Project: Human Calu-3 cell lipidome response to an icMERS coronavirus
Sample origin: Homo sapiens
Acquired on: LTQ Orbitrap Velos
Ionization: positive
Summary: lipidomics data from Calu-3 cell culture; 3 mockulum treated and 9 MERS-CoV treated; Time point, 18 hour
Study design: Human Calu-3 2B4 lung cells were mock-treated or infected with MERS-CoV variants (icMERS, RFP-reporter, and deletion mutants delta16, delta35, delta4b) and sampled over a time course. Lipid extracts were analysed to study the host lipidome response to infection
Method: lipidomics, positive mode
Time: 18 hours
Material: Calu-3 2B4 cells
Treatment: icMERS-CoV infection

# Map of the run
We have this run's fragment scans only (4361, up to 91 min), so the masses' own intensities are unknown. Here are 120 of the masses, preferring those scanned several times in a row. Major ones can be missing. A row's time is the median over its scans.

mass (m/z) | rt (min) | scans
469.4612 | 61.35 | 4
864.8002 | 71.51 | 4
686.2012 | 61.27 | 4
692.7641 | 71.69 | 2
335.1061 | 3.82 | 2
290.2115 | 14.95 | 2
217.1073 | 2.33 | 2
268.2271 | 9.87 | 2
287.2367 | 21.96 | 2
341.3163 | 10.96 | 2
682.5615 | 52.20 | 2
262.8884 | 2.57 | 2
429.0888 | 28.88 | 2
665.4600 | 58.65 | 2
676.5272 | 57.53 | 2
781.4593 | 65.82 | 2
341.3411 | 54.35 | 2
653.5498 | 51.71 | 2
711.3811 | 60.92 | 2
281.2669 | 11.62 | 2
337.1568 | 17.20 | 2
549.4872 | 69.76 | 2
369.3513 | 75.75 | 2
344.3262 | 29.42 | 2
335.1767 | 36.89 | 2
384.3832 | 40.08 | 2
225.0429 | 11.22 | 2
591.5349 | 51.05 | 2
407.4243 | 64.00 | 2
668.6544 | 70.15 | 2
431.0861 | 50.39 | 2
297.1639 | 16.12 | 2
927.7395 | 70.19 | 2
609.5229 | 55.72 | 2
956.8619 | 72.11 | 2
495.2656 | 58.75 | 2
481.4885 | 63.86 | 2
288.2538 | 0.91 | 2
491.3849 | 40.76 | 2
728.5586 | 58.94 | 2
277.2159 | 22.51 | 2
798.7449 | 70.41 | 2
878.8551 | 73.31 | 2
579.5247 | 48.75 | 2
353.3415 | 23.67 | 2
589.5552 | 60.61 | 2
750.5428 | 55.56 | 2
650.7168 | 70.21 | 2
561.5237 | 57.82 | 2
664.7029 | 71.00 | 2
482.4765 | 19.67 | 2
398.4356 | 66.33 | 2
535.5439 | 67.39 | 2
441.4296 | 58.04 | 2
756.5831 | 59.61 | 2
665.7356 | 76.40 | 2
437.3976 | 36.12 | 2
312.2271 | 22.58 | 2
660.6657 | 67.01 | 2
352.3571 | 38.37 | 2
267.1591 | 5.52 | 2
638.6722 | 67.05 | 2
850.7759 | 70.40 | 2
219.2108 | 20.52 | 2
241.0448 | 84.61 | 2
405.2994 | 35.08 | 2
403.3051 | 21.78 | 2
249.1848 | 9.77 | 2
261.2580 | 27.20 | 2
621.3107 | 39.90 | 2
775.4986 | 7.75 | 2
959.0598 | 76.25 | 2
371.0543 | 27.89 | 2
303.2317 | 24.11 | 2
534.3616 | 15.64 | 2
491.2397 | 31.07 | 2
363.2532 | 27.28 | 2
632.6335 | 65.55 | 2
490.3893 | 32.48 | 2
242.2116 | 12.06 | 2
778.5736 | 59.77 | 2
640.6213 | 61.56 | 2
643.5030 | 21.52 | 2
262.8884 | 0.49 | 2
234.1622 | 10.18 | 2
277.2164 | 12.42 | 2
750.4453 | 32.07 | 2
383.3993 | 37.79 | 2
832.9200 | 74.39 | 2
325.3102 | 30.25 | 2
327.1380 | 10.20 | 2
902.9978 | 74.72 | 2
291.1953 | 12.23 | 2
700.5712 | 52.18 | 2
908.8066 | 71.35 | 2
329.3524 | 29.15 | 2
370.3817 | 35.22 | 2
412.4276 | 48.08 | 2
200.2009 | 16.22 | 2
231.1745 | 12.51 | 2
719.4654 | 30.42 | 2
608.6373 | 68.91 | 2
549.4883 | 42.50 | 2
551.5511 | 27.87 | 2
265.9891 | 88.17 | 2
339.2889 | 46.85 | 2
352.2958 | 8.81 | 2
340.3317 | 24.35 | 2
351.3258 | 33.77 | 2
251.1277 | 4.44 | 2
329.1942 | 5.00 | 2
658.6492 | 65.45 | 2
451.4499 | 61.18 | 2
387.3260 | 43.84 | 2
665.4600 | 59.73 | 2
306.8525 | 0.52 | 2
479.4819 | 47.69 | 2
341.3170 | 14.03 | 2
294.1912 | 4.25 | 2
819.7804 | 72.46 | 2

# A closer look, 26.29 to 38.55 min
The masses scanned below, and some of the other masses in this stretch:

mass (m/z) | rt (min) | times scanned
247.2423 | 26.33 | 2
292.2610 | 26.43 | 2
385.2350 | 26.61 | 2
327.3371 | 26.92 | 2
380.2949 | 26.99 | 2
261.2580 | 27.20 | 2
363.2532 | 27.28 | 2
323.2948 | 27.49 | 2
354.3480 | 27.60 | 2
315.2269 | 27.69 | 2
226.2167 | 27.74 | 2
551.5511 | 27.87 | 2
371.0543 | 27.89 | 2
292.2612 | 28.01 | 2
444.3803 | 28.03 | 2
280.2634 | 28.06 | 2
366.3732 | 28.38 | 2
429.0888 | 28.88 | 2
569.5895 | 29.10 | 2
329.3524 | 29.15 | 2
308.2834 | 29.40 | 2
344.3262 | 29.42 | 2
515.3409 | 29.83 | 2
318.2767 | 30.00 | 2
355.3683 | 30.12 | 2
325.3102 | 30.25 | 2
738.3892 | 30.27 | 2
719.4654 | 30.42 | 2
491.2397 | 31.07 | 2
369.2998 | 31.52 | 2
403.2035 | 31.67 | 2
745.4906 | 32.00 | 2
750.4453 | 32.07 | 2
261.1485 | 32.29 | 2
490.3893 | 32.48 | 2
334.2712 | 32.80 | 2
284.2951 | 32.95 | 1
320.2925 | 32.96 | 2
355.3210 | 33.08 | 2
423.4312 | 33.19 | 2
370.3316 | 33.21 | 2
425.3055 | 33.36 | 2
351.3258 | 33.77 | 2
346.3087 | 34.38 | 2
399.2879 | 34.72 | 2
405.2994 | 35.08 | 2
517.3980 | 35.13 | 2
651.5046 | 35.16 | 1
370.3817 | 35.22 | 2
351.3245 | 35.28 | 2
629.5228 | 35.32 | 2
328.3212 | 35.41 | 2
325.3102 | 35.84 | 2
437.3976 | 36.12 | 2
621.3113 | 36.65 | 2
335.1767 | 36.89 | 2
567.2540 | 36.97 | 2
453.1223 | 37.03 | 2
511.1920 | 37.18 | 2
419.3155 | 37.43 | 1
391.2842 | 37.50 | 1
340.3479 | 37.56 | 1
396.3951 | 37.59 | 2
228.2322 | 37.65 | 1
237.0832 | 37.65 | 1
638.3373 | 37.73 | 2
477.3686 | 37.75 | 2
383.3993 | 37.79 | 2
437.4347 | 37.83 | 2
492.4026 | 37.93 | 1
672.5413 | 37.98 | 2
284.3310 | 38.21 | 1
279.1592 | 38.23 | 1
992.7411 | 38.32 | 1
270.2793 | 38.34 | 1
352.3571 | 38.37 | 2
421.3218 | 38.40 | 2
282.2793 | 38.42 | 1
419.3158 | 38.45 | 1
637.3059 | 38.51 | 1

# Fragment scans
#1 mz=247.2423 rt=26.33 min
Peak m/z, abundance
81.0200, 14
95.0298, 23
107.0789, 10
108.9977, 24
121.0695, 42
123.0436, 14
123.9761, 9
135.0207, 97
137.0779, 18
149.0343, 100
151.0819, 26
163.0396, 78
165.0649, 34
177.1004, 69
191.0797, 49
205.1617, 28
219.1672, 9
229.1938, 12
Ion formula C18H31+; adduct and structure open. A better scan would help confirm this. Much of the strong signal is not assigned to this ion.

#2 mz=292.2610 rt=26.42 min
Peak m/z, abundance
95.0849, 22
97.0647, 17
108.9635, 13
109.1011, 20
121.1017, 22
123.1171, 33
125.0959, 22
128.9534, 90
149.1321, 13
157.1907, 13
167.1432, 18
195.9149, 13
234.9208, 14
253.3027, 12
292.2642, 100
Small ions: 95.0849 C7H11+. Formula: undetermined. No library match.

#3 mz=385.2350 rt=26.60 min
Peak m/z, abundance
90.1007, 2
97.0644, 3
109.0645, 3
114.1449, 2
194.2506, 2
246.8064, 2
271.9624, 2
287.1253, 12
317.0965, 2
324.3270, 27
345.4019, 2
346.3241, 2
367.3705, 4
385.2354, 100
Ion C22H34NaO4+, likely [M+Na]+ of C22H34O4; structure open.

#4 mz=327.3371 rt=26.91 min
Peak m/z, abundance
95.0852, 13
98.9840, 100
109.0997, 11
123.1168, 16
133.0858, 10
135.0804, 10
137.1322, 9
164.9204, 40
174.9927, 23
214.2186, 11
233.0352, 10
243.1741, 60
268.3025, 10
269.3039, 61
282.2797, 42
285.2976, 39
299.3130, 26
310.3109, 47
Losses from the precursor: NH3 to 310.3109, C2H7N to 282.2797. Small ions: 123.1168 C9H15+, 95.0852 C7H11+. Formula: undetermined. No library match.

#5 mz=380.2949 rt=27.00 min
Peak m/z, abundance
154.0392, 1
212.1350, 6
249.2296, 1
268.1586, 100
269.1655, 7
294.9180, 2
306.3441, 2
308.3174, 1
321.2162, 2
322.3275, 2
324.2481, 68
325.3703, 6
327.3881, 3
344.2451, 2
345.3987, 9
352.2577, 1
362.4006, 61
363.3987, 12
Ion formula C26H38NO+; adduct and structure open. A better scan would help confirm this. Much of the strong signal is not assigned to this ion.

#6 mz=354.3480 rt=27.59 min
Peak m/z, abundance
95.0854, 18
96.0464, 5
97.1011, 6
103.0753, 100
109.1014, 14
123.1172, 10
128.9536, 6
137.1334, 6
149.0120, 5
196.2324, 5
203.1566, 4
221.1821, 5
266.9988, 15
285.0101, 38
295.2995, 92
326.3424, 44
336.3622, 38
Small ions: 123.1172 C9H15+, 109.1014 C8H13+, 103.0753 C5H11O2+, 97.1011 C7H13+, 95.0854 C7H11+. Formula: undetermined. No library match.

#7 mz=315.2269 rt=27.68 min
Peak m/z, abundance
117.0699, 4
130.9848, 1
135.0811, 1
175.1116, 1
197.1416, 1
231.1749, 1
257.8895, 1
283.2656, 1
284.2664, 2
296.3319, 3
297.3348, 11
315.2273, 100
Formula: undetermined. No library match.

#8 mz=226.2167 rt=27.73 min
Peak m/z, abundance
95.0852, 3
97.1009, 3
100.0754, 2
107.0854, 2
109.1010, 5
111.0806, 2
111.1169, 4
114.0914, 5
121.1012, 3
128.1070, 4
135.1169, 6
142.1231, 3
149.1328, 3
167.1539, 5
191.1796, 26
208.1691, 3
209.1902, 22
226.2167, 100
Tentatively the lipid FA 14:1 amide (C14H27NO, [M+H]+). Confidence 0.55.
Annotated peaks: 226.2167: C14H28NO+ precursor | 209.1902: C14H25O+ loss of NH3 | 191.1796: C14H23+ loss of H2O + NH3 | 149.1328: C11H17+ | 142.1231: C8H16NO+ loss of C6H12 | 128.1070: C7H14NO+ loss of C7H14 | 121.1012: C9H13+ | 114.0914: C6H12NO+ loss of C8H16 | 111.1169: C8H15+ loss of C6H13NO | 111.0806: C7H11O+ loss of C7H17N | 109.1010: C8H13+ loss of C6H15NO | 107.0854: C8H11+ | 100.0754: C5H10NO+ loss of C9H18 | 97.1009: C7H13+ loss of C7H15NO | 95.0852: C7H11+ loss of C7H17NO

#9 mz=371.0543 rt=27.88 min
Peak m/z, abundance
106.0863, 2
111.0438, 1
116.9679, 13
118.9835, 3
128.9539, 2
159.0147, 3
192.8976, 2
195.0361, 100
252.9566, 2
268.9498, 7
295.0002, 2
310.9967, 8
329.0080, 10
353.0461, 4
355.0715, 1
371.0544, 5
Likely metal adduct ion. A better scan would help confirm this. Confidence 0.76.

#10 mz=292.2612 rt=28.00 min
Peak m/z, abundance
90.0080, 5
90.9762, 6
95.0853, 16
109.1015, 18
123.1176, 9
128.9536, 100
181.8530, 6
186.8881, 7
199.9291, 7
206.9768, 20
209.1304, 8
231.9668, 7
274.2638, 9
Formula: undetermined. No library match.

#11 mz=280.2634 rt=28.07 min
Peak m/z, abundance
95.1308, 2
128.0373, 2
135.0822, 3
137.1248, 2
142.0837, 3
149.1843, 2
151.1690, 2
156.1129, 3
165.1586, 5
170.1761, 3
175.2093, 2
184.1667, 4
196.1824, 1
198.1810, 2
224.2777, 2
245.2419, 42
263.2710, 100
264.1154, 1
Ion formula C18H34NO+; adduct and structure open. A better scan would help confirm this. Much of the strong signal is not assigned to this ion.

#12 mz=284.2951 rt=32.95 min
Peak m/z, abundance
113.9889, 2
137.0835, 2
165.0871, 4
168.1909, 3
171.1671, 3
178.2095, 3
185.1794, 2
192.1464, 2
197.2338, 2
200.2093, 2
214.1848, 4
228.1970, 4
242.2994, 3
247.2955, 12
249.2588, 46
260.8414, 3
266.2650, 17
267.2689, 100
Ion formula C18H38NO+; adduct and structure open. Confidence 0.99.
Annotated peaks: 267.2689: C18H35O+ loss of NH3 | 249.2588: C18H33+ loss of H2O + NH3

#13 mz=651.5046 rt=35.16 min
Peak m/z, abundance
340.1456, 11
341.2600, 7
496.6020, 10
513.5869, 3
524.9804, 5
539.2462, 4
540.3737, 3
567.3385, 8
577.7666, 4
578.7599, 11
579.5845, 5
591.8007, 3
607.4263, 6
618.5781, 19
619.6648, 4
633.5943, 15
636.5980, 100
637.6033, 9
Likely inorganic or metal-containing ion. Confidence 0.65.

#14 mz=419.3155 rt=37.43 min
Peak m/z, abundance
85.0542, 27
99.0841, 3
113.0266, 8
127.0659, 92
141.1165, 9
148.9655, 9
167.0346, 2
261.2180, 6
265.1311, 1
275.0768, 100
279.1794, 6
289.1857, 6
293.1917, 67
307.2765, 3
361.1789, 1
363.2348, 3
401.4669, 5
Ion formula C26H43O4+; adduct and structure open. A better scan would help confirm this. Much of the strong signal is not assigned to this ion.

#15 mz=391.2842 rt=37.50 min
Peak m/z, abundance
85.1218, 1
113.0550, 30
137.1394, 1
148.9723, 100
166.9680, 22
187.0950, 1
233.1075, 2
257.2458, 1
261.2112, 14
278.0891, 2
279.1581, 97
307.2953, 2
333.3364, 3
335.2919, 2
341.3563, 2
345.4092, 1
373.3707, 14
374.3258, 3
Best ion formula, uncertain: C24H39O4+. Much of the strong signal is not assigned to this ion.

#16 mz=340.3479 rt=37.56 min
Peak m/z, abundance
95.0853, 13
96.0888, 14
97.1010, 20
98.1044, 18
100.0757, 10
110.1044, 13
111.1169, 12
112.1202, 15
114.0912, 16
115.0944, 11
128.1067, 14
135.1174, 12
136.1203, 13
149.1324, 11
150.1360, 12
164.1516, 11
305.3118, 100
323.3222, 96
Losses from the precursor: NH3 to 323.3222, H2O + NH3 to 305.3118. Small ions: 135.1174 C10H15+, 114.0912 C6H12NO+, 111.1169 C8H15+, 100.0757 C5H10NO+, 97.1010 C7H13+, 95.0853 C7H11+. Formula: undetermined. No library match.

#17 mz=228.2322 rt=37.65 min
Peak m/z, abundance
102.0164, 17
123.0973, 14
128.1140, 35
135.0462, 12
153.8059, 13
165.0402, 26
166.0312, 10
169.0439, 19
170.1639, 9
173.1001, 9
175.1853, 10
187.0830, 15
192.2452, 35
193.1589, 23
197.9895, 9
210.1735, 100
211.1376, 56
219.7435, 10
Best ion formula, uncertain: C14H30NO+. Much of the strong signal is not assigned to this ion.

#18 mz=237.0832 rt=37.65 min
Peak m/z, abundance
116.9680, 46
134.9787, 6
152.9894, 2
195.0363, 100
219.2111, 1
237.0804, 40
Likely inorganic or metal-containing ion. Confidence 0.93.

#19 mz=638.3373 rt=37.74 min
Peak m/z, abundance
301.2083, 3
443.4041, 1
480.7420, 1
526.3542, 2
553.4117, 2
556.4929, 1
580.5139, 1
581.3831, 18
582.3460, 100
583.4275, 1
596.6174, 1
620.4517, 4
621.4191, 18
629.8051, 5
Best ion formula, uncertain: C33H54NO7P2+. Another ion of the same compound would help confirm this. Confidence 0.87.
Annotated peaks: 582.3460: C31H54NO5P2+ loss of C2O2

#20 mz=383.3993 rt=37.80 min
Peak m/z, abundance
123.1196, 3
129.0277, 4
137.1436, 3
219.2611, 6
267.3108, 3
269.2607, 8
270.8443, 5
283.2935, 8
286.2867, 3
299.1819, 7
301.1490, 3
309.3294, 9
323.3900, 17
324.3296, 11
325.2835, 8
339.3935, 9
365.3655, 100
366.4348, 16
Best ion formula, uncertain: C24H51N2O+. A better scan would help confirm this. Confidence 0.75.

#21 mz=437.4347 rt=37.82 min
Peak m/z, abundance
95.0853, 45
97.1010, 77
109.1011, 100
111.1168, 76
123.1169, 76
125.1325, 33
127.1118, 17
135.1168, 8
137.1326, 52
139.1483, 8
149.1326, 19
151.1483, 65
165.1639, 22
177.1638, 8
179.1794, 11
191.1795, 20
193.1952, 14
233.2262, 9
Ion C29H57O2+, likely [M+H]+ of C29H56O2; structure open. Confidence 0.86.
Annotated peaks: 233.2262: C17H29+ | 193.1952: C14H25+ | 191.1795: C14H23+ | 179.1794: C13H23+ | 177.1638: C13H21+ | 165.1639: C12H21+ | 151.1483: C11H19+ | 149.1326: C11H17+ | 139.1483: C10H19+ | 137.1326: C10H17+ | 135.1168: C10H15+ | 127.1118: C8H15O+ | 125.1325: C9H17+ | 123.1169: C9H15+ | 111.1168: C8H15+ | 109.1011: C8H13+ | 97.1010: C7H13+ | 95.0853: C7H11+

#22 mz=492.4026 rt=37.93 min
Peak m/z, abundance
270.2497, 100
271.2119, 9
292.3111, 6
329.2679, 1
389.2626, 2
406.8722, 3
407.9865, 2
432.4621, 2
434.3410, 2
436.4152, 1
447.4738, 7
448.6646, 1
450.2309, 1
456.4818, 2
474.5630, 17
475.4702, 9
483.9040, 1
Best ion formula, uncertain: C28H55NNaO4+. Another ion of the same compound would help confirm this. Much of the strong signal is not assigned to this ion.

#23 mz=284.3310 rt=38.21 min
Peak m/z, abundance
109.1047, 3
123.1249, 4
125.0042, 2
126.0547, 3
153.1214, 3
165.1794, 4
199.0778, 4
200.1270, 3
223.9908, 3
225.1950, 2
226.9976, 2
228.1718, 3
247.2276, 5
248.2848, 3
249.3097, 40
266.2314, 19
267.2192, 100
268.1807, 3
Best ion formula, uncertain: C19H42N+. Much of the strong signal is not assigned to this ion.

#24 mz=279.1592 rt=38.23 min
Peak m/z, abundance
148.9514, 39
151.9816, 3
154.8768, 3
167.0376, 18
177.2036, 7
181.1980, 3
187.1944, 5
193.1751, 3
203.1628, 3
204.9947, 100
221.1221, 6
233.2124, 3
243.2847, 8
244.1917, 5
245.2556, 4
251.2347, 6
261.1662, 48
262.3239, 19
Ion formula C16H23O4+; adduct and structure open. A better scan would help confirm this. Much of the strong signal is not assigned to this ion.

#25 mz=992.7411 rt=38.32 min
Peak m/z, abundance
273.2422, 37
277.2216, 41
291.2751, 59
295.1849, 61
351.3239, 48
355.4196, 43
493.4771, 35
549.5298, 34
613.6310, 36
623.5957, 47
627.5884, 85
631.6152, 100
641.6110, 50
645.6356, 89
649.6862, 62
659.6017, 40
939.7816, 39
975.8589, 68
Best ion formula, uncertain: C57H102NO12+. A better scan would help confirm this.

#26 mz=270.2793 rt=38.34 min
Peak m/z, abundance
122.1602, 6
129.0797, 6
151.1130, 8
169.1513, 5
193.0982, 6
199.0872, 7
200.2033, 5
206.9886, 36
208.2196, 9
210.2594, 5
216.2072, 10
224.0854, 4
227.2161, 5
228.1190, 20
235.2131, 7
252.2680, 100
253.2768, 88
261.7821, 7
Ion C17H36NO+, likely [M+H]+ of C17H35NO; structure open. Confidence 0.74.
Annotated peaks: 252.2680: C17H34N+ loss of H2O

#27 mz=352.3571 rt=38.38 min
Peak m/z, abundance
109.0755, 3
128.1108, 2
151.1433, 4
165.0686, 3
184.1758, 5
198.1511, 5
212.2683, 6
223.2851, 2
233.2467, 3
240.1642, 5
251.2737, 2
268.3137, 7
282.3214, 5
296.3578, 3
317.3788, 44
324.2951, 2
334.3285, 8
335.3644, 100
Ion formula C23H46NO+; adduct and structure open. A better scan would help confirm this. Much of the strong signal is not assigned to this ion.

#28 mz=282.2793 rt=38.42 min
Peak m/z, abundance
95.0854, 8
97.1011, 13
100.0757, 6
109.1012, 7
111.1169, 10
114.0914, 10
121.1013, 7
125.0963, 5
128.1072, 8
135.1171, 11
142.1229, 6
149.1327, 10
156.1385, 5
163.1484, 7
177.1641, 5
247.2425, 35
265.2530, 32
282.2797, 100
Tentatively the lipid FA 18:1 amide (C18H35NO, [M+H]+). Confidence 0.61.
Annotated peaks: 282.2797: C18H36NO+ precursor | 265.2530: C18H33O+ loss of NH3 | 247.2425: C18H31+ loss of H2O + NH3 | 156.1385: C9H18NO+ loss of C9H18 | 149.1327: C11H17+ | 142.1229: C8H16NO+ loss of C10H20 | 135.1171: C10H15+ | 128.1072: C7H14NO+ loss of C11H22 | 125.0963: C8H13O+ loss of C10H23N | 121.1013: C9H13+ | 114.0914: C6H12NO+ loss of C12H24 | 111.1169: C8H15+ loss of C10H21NO | 109.1012: C8H13+ loss of C10H23NO | 100.0757: C5H10NO+ loss of C13H26 | 97.1011: C7H13+ loss of C11H23NO | 95.0854: C7H11+ loss of C11H25NO

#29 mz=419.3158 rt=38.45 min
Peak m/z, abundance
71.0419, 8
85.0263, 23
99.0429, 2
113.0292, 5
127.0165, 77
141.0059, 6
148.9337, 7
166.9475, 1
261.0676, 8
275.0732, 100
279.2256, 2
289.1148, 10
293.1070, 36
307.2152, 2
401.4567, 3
Best ion formula, uncertain: C26H43O4+. A better scan would help confirm this. Much of the strong signal is not assigned to this ion.

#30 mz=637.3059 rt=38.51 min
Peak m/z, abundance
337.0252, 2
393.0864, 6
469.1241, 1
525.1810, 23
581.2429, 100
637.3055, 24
Losses from the precursor: C4H8 to 581.2429. Tentative formulas, best first: C29H49O15+, score 0.81. Top candidate: [M+H]+ of C29H48O15. Assuming C29H49O15+: fragment formulas: 581.2429 C25H41O15+, 525.1810 C21H33O15+, 393.0864 C11H21O15+. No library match.

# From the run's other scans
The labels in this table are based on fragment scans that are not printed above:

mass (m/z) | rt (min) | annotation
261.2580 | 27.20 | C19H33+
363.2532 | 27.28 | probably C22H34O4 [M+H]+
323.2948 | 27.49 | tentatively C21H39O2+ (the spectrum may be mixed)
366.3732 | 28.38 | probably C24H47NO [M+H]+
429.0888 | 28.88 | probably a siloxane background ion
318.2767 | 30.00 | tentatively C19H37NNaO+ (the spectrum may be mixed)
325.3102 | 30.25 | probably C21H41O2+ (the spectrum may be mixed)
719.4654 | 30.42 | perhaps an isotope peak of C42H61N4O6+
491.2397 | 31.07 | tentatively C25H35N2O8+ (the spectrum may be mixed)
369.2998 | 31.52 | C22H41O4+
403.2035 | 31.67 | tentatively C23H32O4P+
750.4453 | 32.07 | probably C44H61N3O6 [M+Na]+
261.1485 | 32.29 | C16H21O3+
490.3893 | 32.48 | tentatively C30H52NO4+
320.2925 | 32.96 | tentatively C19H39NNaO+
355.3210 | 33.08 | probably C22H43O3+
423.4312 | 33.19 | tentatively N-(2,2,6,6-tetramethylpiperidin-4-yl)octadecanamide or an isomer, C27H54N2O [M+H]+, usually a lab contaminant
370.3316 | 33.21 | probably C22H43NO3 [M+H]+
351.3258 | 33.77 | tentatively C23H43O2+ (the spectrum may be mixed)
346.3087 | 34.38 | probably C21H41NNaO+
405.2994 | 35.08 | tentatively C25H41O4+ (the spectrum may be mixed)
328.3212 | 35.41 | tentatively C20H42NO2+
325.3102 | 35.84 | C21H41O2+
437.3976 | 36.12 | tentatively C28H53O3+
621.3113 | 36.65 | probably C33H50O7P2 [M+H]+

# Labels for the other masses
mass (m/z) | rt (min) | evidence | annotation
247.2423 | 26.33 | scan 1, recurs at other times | probably C18H31+ (the spectrum may be mixed) (perhaps background, or a peak's tail)
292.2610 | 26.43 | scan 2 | no label
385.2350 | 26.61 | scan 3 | probably C22H34O4 [M+Na]+
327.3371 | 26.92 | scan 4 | no label
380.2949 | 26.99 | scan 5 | probably C26H38NO+ (the spectrum may be mixed)
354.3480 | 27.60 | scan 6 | no label
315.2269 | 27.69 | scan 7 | no label
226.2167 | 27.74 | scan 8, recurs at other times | tentatively FA 14:1 amide, C14H27NO [M+H]+ (perhaps background, or a peak's tail)
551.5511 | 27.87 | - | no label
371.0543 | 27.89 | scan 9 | probably a metal adduct ion
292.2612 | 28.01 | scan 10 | no label
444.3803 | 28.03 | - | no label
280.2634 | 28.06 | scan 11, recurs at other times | probably C18H34NO+ (the spectrum may be mixed) (perhaps background, or a peak's tail)
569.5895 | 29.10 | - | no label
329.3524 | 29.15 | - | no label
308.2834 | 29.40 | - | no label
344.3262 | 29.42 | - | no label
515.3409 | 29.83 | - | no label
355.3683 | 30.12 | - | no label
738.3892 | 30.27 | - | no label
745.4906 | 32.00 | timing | probably [M+NH4]+ of the molecule that gives 750.4453 (C44H61N3O6)
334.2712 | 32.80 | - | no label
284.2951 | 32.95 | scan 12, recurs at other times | C18H38NO+ (perhaps background, or a peak's tail)
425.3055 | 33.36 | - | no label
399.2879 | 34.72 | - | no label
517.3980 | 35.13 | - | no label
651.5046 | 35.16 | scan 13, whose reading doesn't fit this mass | no label
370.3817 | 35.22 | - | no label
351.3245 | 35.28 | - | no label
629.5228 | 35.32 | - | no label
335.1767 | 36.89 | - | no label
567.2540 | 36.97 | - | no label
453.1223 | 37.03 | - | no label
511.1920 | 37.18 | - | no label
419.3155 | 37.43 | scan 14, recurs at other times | probably C26H43O4+ (the spectrum may be mixed) (perhaps background, or a peak's tail)
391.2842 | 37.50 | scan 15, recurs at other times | tentatively C24H39O4+ (the spectrum may be mixed) (perhaps background, or a peak's tail)
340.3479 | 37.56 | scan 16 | no label
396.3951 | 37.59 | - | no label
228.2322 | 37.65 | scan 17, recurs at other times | tentatively C14H30NO+ (the spectrum may be mixed) (perhaps background, or a peak's tail)
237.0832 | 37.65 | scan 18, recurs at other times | probably an inorganic or metal-containing ion (perhaps background, or a peak's tail)
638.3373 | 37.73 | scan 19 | tentatively C33H54NO7P2+
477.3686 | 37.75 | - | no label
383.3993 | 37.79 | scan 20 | tentatively C24H51N2O+
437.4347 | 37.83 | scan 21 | probably C29H56O2 [M+H]+
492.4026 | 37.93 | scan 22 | tentatively C28H55NNaO4+ (the spectrum may be mixed)
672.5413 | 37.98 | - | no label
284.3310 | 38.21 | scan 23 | tentatively C19H42N+ (the spectrum may be mixed)
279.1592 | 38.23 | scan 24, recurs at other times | probably C16H23O4+ (the spectrum may be mixed) (perhaps background, or a peak's tail)
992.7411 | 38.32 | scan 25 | tentatively C57H102NO12+
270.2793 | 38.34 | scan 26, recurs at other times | probably C17H35NO [M+H]+ (perhaps background, or a peak's tail)
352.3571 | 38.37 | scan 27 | probably C23H46NO+ (the spectrum may be mixed)
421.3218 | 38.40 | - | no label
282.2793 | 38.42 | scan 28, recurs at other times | tentatively FA 18:1 amide, C18H35NO [M+H]+, usually a lab contaminant (perhaps background, or a peak's tail)
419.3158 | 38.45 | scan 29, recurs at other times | tentatively C26H43O4+ (the spectrum may be mixed) (perhaps background, or a peak's tail)
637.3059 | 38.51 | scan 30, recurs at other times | no label (perhaps background, or a peak's tail)

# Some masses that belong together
- At 32.07 min, 2 masses probably come from one molecule, C44H61N3O6: 750.4453 [M+Na]+ and 745.4906 [M+NH4]+.